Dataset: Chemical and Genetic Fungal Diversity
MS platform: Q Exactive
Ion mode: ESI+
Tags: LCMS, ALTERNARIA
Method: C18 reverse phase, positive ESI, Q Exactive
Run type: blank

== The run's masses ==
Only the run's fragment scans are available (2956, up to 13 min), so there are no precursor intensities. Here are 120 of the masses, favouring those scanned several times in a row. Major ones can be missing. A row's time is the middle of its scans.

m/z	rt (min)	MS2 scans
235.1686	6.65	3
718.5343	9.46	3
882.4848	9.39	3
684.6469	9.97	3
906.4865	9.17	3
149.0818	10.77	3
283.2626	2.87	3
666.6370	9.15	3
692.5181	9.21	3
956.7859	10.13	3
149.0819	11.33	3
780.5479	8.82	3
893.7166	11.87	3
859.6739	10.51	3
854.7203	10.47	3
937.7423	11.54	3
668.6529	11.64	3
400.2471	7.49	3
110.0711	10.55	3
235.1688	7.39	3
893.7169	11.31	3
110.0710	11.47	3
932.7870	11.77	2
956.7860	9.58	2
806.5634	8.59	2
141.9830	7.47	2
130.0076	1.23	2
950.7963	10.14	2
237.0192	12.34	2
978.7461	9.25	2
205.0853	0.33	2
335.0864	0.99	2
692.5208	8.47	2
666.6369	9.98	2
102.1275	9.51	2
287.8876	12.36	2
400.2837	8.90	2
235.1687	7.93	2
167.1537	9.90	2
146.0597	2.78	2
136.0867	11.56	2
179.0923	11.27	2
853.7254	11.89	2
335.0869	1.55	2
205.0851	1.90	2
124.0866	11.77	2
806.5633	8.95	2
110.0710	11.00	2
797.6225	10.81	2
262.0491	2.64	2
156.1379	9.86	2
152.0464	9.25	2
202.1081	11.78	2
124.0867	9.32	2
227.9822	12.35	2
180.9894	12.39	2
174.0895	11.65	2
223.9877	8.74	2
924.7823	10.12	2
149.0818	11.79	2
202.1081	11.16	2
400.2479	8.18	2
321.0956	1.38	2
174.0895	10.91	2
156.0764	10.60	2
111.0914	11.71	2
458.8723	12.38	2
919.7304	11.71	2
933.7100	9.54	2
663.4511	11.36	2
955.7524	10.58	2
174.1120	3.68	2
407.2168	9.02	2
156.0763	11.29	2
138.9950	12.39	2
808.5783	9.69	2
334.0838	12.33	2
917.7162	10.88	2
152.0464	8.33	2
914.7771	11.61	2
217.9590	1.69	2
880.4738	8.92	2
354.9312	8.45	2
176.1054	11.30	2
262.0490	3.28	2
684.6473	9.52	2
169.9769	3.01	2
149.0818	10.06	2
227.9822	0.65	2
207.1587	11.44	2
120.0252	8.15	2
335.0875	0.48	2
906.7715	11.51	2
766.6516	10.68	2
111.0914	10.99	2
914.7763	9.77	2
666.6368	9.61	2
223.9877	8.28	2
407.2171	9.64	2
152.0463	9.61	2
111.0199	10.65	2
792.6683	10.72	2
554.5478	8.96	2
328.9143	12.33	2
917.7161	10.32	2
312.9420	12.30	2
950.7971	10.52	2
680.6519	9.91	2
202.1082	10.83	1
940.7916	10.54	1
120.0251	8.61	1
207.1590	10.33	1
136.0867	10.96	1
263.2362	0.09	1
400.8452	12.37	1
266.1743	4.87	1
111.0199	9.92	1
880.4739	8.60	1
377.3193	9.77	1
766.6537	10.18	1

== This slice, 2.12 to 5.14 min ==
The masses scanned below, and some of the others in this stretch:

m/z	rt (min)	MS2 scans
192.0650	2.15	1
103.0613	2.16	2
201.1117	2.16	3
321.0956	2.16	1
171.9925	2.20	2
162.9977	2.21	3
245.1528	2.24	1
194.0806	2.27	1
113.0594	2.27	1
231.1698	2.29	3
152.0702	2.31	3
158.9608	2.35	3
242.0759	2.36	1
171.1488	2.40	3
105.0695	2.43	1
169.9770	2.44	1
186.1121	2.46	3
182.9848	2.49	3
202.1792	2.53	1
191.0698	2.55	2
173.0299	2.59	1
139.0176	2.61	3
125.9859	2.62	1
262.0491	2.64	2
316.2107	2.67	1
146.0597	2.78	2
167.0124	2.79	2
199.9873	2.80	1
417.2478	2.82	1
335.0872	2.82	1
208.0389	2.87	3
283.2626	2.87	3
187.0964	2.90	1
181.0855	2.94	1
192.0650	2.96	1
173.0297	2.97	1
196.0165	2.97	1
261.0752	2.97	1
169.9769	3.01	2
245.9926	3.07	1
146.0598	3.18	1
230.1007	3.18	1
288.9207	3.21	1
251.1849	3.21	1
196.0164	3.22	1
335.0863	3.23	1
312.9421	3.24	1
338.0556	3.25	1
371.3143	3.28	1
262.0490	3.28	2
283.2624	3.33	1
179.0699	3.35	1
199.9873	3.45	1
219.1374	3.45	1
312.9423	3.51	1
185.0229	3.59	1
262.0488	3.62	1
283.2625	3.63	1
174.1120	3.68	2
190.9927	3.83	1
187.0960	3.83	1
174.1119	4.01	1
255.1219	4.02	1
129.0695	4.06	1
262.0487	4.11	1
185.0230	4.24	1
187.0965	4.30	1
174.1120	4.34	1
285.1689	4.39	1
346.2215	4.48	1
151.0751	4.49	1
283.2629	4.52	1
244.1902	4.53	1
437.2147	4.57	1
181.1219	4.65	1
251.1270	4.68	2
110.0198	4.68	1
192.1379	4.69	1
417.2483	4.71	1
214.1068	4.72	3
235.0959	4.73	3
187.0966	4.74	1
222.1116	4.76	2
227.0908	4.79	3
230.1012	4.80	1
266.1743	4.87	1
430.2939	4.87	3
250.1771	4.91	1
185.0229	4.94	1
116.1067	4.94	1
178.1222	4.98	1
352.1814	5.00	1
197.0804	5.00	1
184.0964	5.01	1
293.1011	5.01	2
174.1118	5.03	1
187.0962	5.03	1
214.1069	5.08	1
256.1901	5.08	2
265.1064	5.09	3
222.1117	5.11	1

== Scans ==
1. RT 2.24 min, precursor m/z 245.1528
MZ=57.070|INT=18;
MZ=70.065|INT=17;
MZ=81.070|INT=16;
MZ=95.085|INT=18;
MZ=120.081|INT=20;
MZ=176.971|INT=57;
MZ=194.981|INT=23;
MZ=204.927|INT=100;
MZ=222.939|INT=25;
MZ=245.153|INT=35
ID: Low-mass fragments fit 95.085 C7H11+, 81.070 C6H9+, 70.065 C4H8N+, 57.070 C4H9+. No confident formula. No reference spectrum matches.

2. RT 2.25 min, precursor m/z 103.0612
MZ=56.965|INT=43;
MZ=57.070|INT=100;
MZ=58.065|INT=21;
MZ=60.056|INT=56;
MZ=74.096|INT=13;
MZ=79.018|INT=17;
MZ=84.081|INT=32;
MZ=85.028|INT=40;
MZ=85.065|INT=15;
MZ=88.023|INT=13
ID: Ion formula C2H7N4O+; adduct and structure open.

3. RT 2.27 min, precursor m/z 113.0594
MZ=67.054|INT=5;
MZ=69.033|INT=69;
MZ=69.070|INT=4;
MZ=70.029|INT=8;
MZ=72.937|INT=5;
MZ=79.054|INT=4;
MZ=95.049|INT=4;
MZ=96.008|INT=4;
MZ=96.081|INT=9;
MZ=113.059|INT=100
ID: [M+H-H2O]+ of C6H10O3; best candidate, uncertain: (Hydroxyethyl)methacrylate, C=C(C)C(=O)OCCO. Estimated probability 0.66.
Peaks: 67.054 C5H7+ loss of CH2O2 | 69.033 C4H5O+ loss of C2H4O | 69.070 C5H9+ loss of CO2 | 95.049 C6H7O+ loss of H2O | 113.059 precursor
Candidates for C6H10O3 [M+H-H2O]+, with the chance of each: (Hydroxyethyl)methacrylate, C=C(C)C(=O)OCCO 0.66 | none of these 0.34

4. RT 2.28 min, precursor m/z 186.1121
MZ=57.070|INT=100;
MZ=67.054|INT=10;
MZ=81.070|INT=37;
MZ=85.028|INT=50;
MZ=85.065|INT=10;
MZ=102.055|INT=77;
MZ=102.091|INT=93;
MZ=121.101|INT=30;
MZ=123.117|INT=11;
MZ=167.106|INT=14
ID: Likely formula C9H15NO3 ([M+H]+, ion C9H16NO3+). Estimated probability 0.83.
Peaks: 57.070 C4H9+ | 67.054 C5H7+ | 81.070 C6H9+ | 85.028 C4H5O2+ | 85.065 C5H9O+ | 102.055 C4H8NO2+ loss of C5H8O | 102.091 C5H12NO+ loss of C4H4O2
Candidates for C9H15NO3 [M+H]+, with the chance of each: CC(=O)CC(=O)NC(=O)CC(C)C (in silico) 0.07 | 2-methyl-N-(3-oxobutanoyl)butanamide, CCC(C)C(=O)NC(=O)CC(C)=O 0.06 | N-(3-oxobutanoyl)pentanamide, CCCCC(=O)NC(=O)CC(C)=O 0.04 | none of these 0.83

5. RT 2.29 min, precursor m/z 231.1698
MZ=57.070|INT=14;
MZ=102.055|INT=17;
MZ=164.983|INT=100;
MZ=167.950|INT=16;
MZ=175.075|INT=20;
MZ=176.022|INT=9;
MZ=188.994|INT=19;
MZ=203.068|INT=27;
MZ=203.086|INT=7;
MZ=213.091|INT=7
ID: Ion formula probably C11H23N2O3+. This scan alone may not settle the call.

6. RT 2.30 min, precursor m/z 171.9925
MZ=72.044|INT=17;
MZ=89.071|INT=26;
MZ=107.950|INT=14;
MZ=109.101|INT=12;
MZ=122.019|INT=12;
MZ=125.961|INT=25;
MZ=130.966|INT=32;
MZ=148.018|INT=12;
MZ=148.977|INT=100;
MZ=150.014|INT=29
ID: Reads as inorganic or metal-containing ion. Estimated probability 0.80.

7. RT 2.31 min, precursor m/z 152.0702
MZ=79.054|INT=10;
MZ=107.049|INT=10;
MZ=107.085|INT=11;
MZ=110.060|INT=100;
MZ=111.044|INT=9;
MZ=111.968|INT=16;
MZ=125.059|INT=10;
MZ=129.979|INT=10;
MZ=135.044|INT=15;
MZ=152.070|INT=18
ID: Likely formula C8H9NO2 ([M+H]+, ion C8H10NO2+). Estimated probability 0.89.
Peaks: 79.054 C6H7+ loss of C2H3NO2 | 107.049 C7H7O+ loss of CH3NO | 110.060 C6H8NO+ loss of C2H2O | 111.044 C6H7O2+ loss of C2H3N | 125.059 C7H9O2+ loss of HCN | 135.044 C8H7O2+ loss of NH3 | 152.070 precursor
Candidates for C8H9NO2 [M+H]+, with the chance of each: Acetaminophen, CC(=O)Nc1ccc(O)cc1 0.25 | 3-Acetamidophenol, CC(=O)Nc1cccc(O)c1 0.04 | none of these 0.71

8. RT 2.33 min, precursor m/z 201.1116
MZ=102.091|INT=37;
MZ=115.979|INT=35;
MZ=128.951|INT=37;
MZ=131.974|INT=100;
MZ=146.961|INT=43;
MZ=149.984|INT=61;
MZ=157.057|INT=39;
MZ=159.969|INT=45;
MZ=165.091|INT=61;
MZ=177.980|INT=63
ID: Ion formula C10H17O4+; adduct and structure open. This scan alone may not settle the call. Some main peaks are unassigned, so the spectrum may be mixed.

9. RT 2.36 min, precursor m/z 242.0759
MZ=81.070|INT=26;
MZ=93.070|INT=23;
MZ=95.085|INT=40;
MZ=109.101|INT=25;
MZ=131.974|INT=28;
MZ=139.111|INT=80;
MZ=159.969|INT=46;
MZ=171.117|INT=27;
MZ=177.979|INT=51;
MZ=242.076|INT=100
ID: No confident formula. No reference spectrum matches.

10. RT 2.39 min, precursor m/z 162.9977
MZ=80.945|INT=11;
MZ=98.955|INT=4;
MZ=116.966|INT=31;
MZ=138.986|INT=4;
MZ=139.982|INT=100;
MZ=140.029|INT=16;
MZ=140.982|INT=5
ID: Reads as inorganic or metal-containing ion. This scan alone may not settle the call. Estimated probability 0.78.

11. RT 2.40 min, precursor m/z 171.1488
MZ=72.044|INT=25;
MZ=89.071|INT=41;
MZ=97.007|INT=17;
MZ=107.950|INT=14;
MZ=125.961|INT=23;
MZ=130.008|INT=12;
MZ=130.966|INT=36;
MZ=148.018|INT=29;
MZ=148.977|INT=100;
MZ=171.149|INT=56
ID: Ion formula C9H19N2O+; adduct and structure open. This scan alone may not settle the call. Some main peaks are unassigned, so the spectrum may be mixed.

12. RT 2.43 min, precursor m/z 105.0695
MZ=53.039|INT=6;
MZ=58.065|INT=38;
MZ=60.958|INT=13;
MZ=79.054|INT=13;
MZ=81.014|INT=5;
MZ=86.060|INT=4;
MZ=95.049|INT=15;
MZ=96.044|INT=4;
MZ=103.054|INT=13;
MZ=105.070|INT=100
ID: Ion formula C8H9+; adduct and structure open.

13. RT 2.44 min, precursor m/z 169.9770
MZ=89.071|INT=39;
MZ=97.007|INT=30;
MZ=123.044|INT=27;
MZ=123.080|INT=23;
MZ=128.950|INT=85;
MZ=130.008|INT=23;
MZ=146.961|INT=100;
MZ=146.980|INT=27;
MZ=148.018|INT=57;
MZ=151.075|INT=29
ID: No confident formula. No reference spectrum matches.

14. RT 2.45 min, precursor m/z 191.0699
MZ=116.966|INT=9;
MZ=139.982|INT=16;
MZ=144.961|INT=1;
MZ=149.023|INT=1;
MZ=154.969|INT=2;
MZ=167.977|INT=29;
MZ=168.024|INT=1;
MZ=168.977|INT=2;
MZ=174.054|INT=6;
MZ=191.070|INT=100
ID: Ion formula probably C11H11O3+. This scan alone may not settle the call.

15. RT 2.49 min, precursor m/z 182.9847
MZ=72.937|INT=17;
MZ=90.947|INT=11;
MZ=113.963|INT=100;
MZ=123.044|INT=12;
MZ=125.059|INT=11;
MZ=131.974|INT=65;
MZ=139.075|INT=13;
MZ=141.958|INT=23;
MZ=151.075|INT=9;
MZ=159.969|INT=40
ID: Reads as iron adduct ion (FeC5H7N2O2+). This scan alone may not settle the call. Estimated probability 0.92.

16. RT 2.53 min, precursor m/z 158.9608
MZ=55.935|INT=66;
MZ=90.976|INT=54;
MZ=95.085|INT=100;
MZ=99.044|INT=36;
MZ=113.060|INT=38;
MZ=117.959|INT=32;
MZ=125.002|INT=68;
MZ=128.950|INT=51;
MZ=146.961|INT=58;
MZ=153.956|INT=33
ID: Reads as iron adduct ion (FeC3H5NO3+). Estimated probability 0.97.

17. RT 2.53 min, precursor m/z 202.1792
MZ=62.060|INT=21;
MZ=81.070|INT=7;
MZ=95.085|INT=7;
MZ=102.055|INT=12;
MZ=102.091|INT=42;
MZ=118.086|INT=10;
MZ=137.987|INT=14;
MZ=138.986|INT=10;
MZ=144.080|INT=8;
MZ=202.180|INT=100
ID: Ion formula probably C11H24NO2+. Estimated probability 0.80.
Peaks: 62.060 C2H8NO+ | 81.070 C6H9+ | 95.085 C7H11+ | 102.055 C4H8NO2+ | 102.091 C5H12NO+ | 118.086 C5H12NO2+ loss of C6H12 | 202.180 precursor
Candidates for C11H23NO2 [M+H]+, with the chance of each: 4-Hydroxy-1-(2-hydroxyethyl)-2,2,6,6-tetramethylpiperidine, CC1(C)CC(O)CC(C)(C)N1CCO 0.32 | none of these 0.68

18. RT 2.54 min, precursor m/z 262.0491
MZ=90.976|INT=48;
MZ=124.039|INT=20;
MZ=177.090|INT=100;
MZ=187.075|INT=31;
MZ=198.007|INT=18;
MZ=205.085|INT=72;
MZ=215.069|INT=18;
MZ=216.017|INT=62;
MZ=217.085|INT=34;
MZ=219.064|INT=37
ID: Reads as calcium adduct ion (CaC7H15N4O2Cl+). Estimated probability 0.64.

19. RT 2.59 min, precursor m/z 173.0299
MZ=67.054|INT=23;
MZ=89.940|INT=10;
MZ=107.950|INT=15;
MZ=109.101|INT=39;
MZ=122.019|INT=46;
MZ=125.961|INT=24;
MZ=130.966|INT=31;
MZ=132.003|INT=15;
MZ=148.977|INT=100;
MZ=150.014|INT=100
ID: No confident formula. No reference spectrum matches.

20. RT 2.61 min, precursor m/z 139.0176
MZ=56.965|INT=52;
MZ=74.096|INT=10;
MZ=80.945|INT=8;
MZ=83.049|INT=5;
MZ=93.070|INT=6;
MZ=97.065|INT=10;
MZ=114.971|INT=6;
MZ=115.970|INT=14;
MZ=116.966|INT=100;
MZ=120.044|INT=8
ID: No confident formula. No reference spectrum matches.

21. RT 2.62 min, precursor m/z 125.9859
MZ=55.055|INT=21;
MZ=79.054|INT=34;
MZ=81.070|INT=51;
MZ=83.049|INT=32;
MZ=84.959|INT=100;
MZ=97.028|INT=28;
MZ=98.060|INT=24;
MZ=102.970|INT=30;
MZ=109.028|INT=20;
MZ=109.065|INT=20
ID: No confident formula. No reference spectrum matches.

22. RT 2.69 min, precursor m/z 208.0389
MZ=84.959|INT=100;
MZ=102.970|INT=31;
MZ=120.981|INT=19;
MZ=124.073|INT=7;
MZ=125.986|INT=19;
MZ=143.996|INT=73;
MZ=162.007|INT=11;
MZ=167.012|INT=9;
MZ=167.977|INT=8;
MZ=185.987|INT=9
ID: Reads as calcium adduct ion (CaC7H10N3O2+). This scan alone may not settle the call. Estimated probability 0.79.

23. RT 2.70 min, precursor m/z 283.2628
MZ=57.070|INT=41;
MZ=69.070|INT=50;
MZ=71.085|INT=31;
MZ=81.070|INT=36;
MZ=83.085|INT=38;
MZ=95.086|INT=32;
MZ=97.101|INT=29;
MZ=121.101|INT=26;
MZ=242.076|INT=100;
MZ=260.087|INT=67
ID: Ion formula C18H35O2+; adduct and structure open. Estimated probability 1.00.
Peaks: 57.070 C4H9+ | 69.070 C5H9+ | 71.085 C5H11+ | 81.070 C6H9+ | 83.085 C6H11+ | 95.086 C7H11+ | 97.101 C7H13+ | 121.101 C9H13+

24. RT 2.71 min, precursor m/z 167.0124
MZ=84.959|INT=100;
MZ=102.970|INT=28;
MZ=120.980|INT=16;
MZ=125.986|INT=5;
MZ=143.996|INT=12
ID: Reads as inorganic or metal-containing ion. Estimated probability 0.80.

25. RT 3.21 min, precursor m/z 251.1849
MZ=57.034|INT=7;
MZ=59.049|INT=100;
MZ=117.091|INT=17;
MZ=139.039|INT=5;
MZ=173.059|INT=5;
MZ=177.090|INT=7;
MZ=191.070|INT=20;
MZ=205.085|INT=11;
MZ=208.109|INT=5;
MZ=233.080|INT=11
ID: Likely formula C12H26O5 ([M+H]+, ion C12H27O5+). Estimated probability 0.96. Likely class: Organooxygen compounds.
Peaks: 57.034 C3H5O+ | 59.049 C3H7O+ | 117.091 C6H13O2+
Candidates for C12H26O5 [M+H]+, with the chance of each: Tetrapropylene glycol, CC(O)COC(C)COC(C)COC(C)CO 0.48 | CC(O)COC(C)COCC(C)OCC(C)O 0.05 | none of these 0.47

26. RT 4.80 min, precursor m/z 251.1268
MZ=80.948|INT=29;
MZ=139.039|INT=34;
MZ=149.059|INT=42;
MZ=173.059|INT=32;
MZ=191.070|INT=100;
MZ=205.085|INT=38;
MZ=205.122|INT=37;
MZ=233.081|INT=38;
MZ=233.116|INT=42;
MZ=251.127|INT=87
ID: Likely formula C14H18O4 ([M+H]+, ion C14H19O4+). Estimated probability 0.85.
Peaks: 139.039 C7H7O3+ | 149.059 C9H9O2+ | 173.059 C11H9O2+ | 191.070 C11H11O3+ loss of C3H8O | 205.085 C12H13O3+ loss of C2H6O | 205.122 C13H17O2+ loss of CH2O2 | 233.116 C14H17O3+ loss of H2O | 251.127 precursor
Candidates for C14H18O4 [M+H]+, with the chance of each: Trolox, Cc1c(C)c2c(c(C)c1O)CCC(C)(C(=O)O)O2 0.21 | CC1Cc2c(c(O)c3c(c2C(C)O)OC(C)C3)O1 0.05 | none of these 0.74

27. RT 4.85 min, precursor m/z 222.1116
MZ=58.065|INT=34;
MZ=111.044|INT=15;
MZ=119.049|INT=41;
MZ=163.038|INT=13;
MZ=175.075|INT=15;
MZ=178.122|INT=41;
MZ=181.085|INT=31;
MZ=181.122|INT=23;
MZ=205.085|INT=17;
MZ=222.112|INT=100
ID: Ion formula C12H16NO3+; adduct and structure open. Estimated probability 1.00.
Peaks: 111.044 C6H7O2+ | 119.049 C8H7O+ | 163.038 C9H7O3+ loss of C3H9N | 175.075 C11H11O2+ loss of CH5NO | 178.122 C11H16NO+ loss of CO2 | 181.085 C10H13O3+ loss of C2H3N | 205.085 C12H13O3+ loss of NH3 | 222.112 precursor

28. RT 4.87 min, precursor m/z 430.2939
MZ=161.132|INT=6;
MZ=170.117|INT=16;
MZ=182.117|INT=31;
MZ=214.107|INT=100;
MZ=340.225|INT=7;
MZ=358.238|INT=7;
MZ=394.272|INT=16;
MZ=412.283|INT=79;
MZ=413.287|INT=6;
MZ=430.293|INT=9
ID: [M+H]+ of C26H39NO4; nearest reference CCC(C)c1c(O)c(C(=O)C2C3C(C)CC(C)CC3C=CC2C2(C)OC2C)c(O)n1C, or a close isomer.
Peaks: 161.132 C12H17+ | 170.117 C9H16NO2+ | 182.117 C10H16NO2+ | 214.107 C10H16NO4+ | 340.225 C22H30NO2+ loss of C4H10O2 | 358.238 C22H32NO3+ loss of C4H8O | 394.272 C26H36NO2+ loss of 2 H2O | 412.283 C26H38NO3+ loss of H2O | 430.293 precursor

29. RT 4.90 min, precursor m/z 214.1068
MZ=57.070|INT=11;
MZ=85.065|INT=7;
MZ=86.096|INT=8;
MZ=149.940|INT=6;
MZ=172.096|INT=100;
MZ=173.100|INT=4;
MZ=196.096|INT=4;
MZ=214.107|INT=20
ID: Ion formula C10H16NO4+; adduct and structure open. Estimated probability 1.00.
Peaks: 57.070 C4H9+ | 85.065 C5H9O+ | 86.096 C5H12N+ | 172.096 C8H14NO3+ loss of C2H2O | 214.107 precursor

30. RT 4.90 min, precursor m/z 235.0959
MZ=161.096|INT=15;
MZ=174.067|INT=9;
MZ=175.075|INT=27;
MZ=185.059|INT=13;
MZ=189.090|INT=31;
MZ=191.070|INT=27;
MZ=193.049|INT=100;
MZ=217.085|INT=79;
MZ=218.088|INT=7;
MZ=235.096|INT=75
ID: Likely formula C13H14O4 ([M+H]+, ion C13H15O4+). Estimated probability 0.82.
Peaks: 161.096 C11H13O+ loss of C2H2O3 | 175.075 C11H11O2+ loss of C2H4O2 | 185.059 C12H9O2+ | 189.090 C12H13O2+ loss of CH2O2 | 191.070 C11H11O3+ loss of C2H4O | 193.049 C10H9O4+ loss of C3H6 | 217.085 C13H13O3+ loss of H2O | 235.096 precursor

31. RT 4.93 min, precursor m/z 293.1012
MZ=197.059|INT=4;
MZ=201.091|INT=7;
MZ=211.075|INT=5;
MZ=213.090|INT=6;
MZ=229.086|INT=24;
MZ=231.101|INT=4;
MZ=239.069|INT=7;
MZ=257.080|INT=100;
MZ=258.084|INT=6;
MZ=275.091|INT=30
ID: C15H16O6, seen as [M+H]+. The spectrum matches Altenuene, COc1cc(O)c2c(c1)C1=CC(O)C(O)CC1(C)OC2=O (MSI level 2). Isomers are not excluded.
Peaks: 197.059 C13H9O2+ | 201.091 C13H13O2+ loss of C2H4O4 | 211.075 C14H11O2+ | 213.090 C14H13O2+ loss of CH4O4 | 229.086 C14H13O3+ loss of CH2O2 + H2O | 231.101 C14H15O3+ loss of CH2O3 | 239.069 C15H11O3+ loss of 3 H2O | 257.080 C15H13O4+ loss of 2 H2O | 275.091 C15H15O5+ loss of H2O

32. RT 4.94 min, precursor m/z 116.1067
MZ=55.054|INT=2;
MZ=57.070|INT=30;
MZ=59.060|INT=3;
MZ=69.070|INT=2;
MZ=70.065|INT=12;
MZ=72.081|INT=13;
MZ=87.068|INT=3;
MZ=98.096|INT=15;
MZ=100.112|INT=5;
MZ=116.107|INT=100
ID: Ion formula C6H14NO+; adduct and structure open. Estimated probability 1.00.
Peaks: 55.054 C4H7+ loss of C2H7NO | 57.070 C4H9+ loss of C2H5NO | 69.070 C5H9+ loss of CH5NO | 70.065 C4H8N+ loss of C2H6O | 72.081 C4H10N+ loss of C2H4O | 98.096 C6H12N+ loss of H2O | 116.107 precursor

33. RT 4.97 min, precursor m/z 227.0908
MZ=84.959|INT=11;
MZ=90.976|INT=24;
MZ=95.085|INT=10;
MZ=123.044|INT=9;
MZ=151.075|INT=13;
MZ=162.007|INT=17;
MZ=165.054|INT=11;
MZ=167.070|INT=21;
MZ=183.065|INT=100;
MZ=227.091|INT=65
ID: Likely formula C11H14O5 ([M+H]+, ion C11H15O5+). Estimated probability 0.95.
Peaks: 95.085 C7H11+ | 123.044 C7H7O2+ | 151.075 C9H11O2+ loss of C2H4O3 | 165.054 C9H9O3+ loss of C2H6O2 | 167.070 C9H11O3+ loss of C2H4O2 | 183.065 C9H11O4+ loss of C2H4O | 227.091 precursor
Candidates for C11H14O5 [M+H]+, with the chance of each: pyrenocine B, COc1cc(=O)oc(C)c1C(=O)CC(C)O 0.26 | Cc1c(O)c2c(oc1=O)C(C)(O)C(C)OC2 0.04 | none of these 0.70

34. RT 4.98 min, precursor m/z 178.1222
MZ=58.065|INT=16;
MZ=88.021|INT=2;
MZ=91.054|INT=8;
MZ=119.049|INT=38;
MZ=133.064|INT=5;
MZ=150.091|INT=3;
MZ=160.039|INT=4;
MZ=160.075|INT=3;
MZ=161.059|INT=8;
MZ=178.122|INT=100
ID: Ion formula C11H16NO+; adduct and structure open. Estimated probability 0.96.
Peaks: 58.065 C3H8N+ | 91.054 C7H7+ loss of C4H9NO | 119.049 C8H7O+ loss of C3H9N | 133.064 C9H9O+ loss of C2H7N | 150.091 C9H12NO+ loss of C2H4 | 178.122 precursor
Candidates for C11H16NO [M]+, with the chance of each: (2-formylphenyl)methyl-trimethylazanium, C[N+](C)(C)Cc1ccccc1C=O 0.25 | trimethyl(phenacyl)azanium, C[N+](C)(C)CC(=O)c1ccccc1 0.04 | (3-formylphenyl)methyl-trimethylazanium, C[N+](C)(C)Cc1cccc(C=O)c1 0.03 | none of these 0.68

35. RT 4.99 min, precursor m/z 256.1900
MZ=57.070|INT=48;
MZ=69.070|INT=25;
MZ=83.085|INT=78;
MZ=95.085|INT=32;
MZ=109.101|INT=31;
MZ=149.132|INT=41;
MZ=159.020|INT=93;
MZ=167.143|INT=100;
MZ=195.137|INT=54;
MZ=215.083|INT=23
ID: Ion formula C14H26NO3+; adduct and structure open. Estimated probability 1.00.
Peaks: 57.070 C4H9+ | 69.070 C5H9+ | 83.085 C6H11+ | 95.085 C7H11+ | 109.101 C8H13+ | 149.132 C11H17+ | 167.143 C11H19O+ loss of C3H7NO2 | 195.137 C12H19O2+ loss of C2H7NO

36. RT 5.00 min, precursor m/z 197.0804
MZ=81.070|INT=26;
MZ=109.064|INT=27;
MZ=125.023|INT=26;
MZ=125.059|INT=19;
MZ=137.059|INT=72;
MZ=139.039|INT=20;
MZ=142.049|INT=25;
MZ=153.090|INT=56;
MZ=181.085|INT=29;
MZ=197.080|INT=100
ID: Ion formula C10H13O4+; adduct and structure open. Estimated probability 1.00.
Peaks: 81.070 C6H9+ | 109.064 C7H9O+ loss of C3H4O3 | 125.023 C6H5O3+ loss of C4H8O | 125.059 C7H9O2+ loss of C3H4O2 | 137.059 C8H9O2+ loss of C2H4O2 | 139.039 C7H7O3+ loss of C3H6O | 153.090 C9H13O2+ loss of CO2 | 197.080 precursor

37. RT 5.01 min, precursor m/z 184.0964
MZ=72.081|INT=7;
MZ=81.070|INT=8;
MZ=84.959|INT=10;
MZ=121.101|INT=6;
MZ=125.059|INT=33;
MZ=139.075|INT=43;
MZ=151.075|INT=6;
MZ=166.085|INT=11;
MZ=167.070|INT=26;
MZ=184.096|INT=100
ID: Ion formula C9H14NO3+; adduct and structure open. Estimated probability 1.00.
Peaks: 72.081 C4H10N+ | 81.070 C6H9+ | 125.059 C7H9O2+ loss of C2H5NO | 139.075 C8H11O2+ loss of CH3NO | 166.085 C9H12NO2+ loss of H2O | 167.070 C9H11O3+ loss of NH3 | 184.096 precursor

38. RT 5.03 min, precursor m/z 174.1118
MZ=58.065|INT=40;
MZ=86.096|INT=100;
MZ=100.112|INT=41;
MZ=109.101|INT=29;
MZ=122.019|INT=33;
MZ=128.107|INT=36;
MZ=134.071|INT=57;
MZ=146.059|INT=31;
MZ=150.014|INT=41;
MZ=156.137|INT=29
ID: Likely formula C8H15NO3 ([M+H]+, ion C8H16NO3+). Estimated probability 0.97.
Peaks: 58.065 C3H8N+ | 86.096 C5H12N+ loss of C3H4O3 | 100.112 C6H14N+ loss of C2H2O3 | 128.107 C7H14NO+ loss of CH2O2
Candidates for C8H15NO3 [M+H]+, with the chance of each: N-acetyl-l-leucine, CC(=O)NC(CC(C)C)C(=O)O 0.18 | N-Acetyl-allo-isoleucine, CCC(C)C(NC(C)=O)C(=O)O 0.04 | none of these 0.78

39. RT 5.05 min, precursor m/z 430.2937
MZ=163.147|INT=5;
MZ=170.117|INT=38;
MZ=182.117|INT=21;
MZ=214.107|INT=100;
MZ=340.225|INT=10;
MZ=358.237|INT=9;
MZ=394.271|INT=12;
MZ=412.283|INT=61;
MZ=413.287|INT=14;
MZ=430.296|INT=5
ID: C26H39NO4, [M+H]+: CCC(C)c1c(O)c(C(=O)C2C3C(C)CC(C)CC3C=CC2C2(C)OC2C)c(O)n1C or an isomer (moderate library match).
Peaks: 163.147 C12H19+ | 170.117 C9H16NO2+ | 182.117 C10H16NO2+ | 214.107 C10H16NO4+ | 340.225 C22H30NO2+ loss of C4H10O2 | 358.237 C22H32NO3+ loss of C4H8O | 412.283 C26H38NO3+ loss of H2O | 430.296 precursor

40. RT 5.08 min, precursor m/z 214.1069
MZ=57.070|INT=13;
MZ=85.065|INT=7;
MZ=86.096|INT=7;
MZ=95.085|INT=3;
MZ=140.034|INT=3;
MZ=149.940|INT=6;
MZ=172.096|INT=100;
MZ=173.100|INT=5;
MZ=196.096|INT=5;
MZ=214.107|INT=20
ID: Ion formula C10H16NO4+; adduct and structure open. Estimated probability 1.00.
Peaks: 57.070 C4H9+ | 85.065 C5H9O+ | 86.096 C5H12N+ | 172.096 C8H14NO3+ loss of C2H2O | 196.096 C10H14NO3+ loss of H2O | 214.107 precursor

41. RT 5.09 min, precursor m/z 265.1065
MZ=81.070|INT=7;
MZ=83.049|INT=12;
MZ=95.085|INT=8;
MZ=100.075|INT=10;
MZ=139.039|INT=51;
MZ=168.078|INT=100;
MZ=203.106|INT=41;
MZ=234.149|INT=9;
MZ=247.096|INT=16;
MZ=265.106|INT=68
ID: Ion formula C14H17O5+; adduct and structure open. Estimated probability 1.00.
Peaks: 81.070 C6H9+ | 83.049 C5H7O+ | 95.085 C7H11+ | 139.039 C7H7O3+ | 168.078 C9H12O3+• | 203.106 C13H15O2+ loss of CH2O3 | 247.096 C14H15O4+ loss of H2O | 265.106 precursor

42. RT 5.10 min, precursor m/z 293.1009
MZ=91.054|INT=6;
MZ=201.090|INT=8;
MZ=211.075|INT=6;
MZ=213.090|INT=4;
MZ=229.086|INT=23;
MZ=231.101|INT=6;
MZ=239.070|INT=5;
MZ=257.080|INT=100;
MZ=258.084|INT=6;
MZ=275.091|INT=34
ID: C15H16O6, seen as [M+H]+. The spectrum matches Altenuene, COc1cc(O)c2c(c1)C1=CC(O)C(O)CC1(C)OC2=O (MSI level 2). Isomers are not excluded.
Peaks: 201.090 C13H13O2+ loss of C2H4O4 | 211.075 C14H11O2+ | 213.090 C14H13O2+ loss of CH4O4 | 229.086 C14H13O3+ loss of CH2O2 + H2O | 231.101 C14H15O3+ loss of CH2O3 | 239.070 C15H11O3+ loss of 3 H2O | 257.080 C15H13O4+ loss of 2 H2O | 275.091 C15H15O5+ loss of H2O

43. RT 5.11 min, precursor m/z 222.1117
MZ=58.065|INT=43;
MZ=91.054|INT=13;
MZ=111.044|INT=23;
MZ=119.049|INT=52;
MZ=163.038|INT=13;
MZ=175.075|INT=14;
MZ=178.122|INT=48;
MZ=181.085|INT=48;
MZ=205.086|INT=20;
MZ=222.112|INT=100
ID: Ion formula C12H16NO3+; adduct and structure open. Estimated probability 1.00.
Peaks: 91.054 C7H7+ | 111.044 C6H7O2+ | 119.049 C8H7O+ | 163.038 C9H7O3+ loss of C3H9N | 175.075 C11H11O2+ loss of CH5NO | 178.122 C11H16NO+ loss of CO2 | 181.085 C10H13O3+ loss of C2H3N | 205.086 C12H13O3+ loss of NH3 | 222.112 precursor

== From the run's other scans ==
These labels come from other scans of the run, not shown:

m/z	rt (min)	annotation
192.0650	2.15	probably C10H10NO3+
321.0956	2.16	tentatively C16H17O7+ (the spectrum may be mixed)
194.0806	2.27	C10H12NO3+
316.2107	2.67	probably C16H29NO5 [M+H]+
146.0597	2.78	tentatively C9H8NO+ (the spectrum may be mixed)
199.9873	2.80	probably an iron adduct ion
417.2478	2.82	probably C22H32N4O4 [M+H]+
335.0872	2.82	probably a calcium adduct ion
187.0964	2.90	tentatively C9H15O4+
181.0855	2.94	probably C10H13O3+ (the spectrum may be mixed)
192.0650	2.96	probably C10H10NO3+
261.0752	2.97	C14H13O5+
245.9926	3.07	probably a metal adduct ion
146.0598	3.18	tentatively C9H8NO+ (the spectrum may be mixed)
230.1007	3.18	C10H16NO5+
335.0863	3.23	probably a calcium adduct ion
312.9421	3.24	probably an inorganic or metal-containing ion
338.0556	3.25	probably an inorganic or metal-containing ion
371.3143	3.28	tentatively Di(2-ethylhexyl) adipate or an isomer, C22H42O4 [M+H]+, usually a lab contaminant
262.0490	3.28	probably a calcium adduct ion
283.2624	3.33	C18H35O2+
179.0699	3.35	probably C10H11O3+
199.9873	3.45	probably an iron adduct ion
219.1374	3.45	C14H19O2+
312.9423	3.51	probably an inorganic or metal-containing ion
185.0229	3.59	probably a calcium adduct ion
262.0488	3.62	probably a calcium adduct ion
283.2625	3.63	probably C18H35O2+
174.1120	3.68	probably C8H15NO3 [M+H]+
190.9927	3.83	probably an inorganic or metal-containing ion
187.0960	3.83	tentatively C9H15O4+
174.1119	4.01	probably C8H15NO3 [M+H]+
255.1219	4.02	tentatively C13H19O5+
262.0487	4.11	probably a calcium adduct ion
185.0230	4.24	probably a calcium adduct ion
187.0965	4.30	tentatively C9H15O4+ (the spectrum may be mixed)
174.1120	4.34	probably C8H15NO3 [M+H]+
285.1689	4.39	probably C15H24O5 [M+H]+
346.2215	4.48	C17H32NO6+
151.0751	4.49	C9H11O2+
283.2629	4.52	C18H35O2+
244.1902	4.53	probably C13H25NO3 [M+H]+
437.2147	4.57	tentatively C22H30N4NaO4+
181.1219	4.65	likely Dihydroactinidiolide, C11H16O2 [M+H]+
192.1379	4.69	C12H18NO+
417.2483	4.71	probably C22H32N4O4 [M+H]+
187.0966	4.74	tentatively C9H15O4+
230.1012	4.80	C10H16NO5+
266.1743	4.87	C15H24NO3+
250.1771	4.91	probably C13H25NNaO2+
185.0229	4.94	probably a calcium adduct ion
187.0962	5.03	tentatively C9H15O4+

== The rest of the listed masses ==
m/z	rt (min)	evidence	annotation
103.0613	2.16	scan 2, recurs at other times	probably C2H7N4O+ (perhaps background, or a peak's tail)
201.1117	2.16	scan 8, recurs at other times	probably C10H17O4+ (the spectrum may be mixed) (perhaps background, or a peak's tail)
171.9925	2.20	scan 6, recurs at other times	probably an inorganic or metal-containing ion (perhaps background, or a peak's tail)
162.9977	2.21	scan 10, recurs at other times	probably an inorganic or metal-containing ion (perhaps background, or a peak's tail)
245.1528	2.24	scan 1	not assigned
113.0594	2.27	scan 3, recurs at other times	tentatively (Hydroxyethyl)methacrylate, C6H10O3 [M+H-H2O]+, usually a lab contaminant (perhaps background, or a peak's tail)
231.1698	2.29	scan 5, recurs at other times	tentatively C11H23N2O3+ (perhaps background, or a peak's tail)
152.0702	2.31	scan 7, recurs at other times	probably C8H9NO2 [M+H]+ (perhaps background, or a peak's tail)
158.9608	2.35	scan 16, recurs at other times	probably an iron adduct ion (perhaps background, or a peak's tail)
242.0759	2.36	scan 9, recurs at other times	not assigned (perhaps background, or a peak's tail)
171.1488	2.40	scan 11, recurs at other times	probably C9H19N2O+ (the spectrum may be mixed) (perhaps background, or a peak's tail)
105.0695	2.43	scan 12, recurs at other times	probably C8H9+ (perhaps background, or a peak's tail)
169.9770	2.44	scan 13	not assigned
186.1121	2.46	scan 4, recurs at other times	probably C9H15NO3 [M+H]+ (perhaps background, or a peak's tail)
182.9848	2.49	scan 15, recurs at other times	probably an iron adduct ion (perhaps background, or a peak's tail)
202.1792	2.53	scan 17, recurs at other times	tentatively C11H24NO2+ (perhaps background, or a peak's tail)
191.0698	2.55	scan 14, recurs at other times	tentatively C11H11O3+ (perhaps background, or a peak's tail)
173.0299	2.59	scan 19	not assigned
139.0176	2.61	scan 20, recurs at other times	not assigned (perhaps background, or a peak's tail)
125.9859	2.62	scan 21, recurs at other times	not assigned (perhaps background, or a peak's tail)
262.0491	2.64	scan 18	probably a calcium adduct ion
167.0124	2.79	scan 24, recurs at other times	probably an inorganic or metal-containing ion (perhaps background, or a peak's tail)
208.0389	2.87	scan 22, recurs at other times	probably a calcium adduct ion (perhaps background, or a peak's tail)
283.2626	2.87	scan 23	C18H35O2+
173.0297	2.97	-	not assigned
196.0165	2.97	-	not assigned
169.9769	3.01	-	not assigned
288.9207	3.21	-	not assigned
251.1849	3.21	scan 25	probably C12H26O5 [M+H]+
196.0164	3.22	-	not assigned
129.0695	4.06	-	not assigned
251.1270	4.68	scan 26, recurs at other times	probably C14H18O4 [M+H]+ (perhaps background, or a peak's tail)
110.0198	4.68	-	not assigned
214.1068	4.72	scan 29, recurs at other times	C10H16NO4+ (perhaps background, or a peak's tail)
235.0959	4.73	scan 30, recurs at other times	probably C13H14O4 [M+H]+ (perhaps background, or a peak's tail)
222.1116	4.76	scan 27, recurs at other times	C12H16NO3+ (perhaps background, or a peak's tail)
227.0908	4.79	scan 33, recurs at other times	probably C11H14O5 [M+H]+ (perhaps background, or a peak's tail)
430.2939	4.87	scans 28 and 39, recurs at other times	tentatively CCC(C)c1c(O)c(C(=O)C2C3C(C)CC(C)CC3C=CC2C2(C)OC2C)c(O)n1C or an isomer, C26H39NO4 [M+H]+ (perhaps background, or a peak's tail)
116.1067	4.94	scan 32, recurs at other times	C6H14NO+ (perhaps background, or a peak's tail)
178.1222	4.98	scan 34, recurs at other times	C11H16NO+ (perhaps background, or a peak's tail)
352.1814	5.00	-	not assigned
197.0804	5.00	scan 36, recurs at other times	C10H13O4+ (perhaps background, or a peak's tail)
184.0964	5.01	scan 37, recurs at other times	C9H14NO3+ (perhaps background, or a peak's tail)
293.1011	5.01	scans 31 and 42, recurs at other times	putatively Altenuene, C15H16O6 [M+H]+ (perhaps background, or a peak's tail)
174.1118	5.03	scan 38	probably C8H15NO3 [M+H]+
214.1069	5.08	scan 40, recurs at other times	C10H16NO4+ (perhaps background, or a peak's tail)
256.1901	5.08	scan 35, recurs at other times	C14H26NO3+ (perhaps background, or a peak's tail)
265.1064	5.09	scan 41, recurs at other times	C14H17O5+ (perhaps background, or a peak's tail)
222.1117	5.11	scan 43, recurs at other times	C12H16NO3+ (perhaps background, or a peak's tail)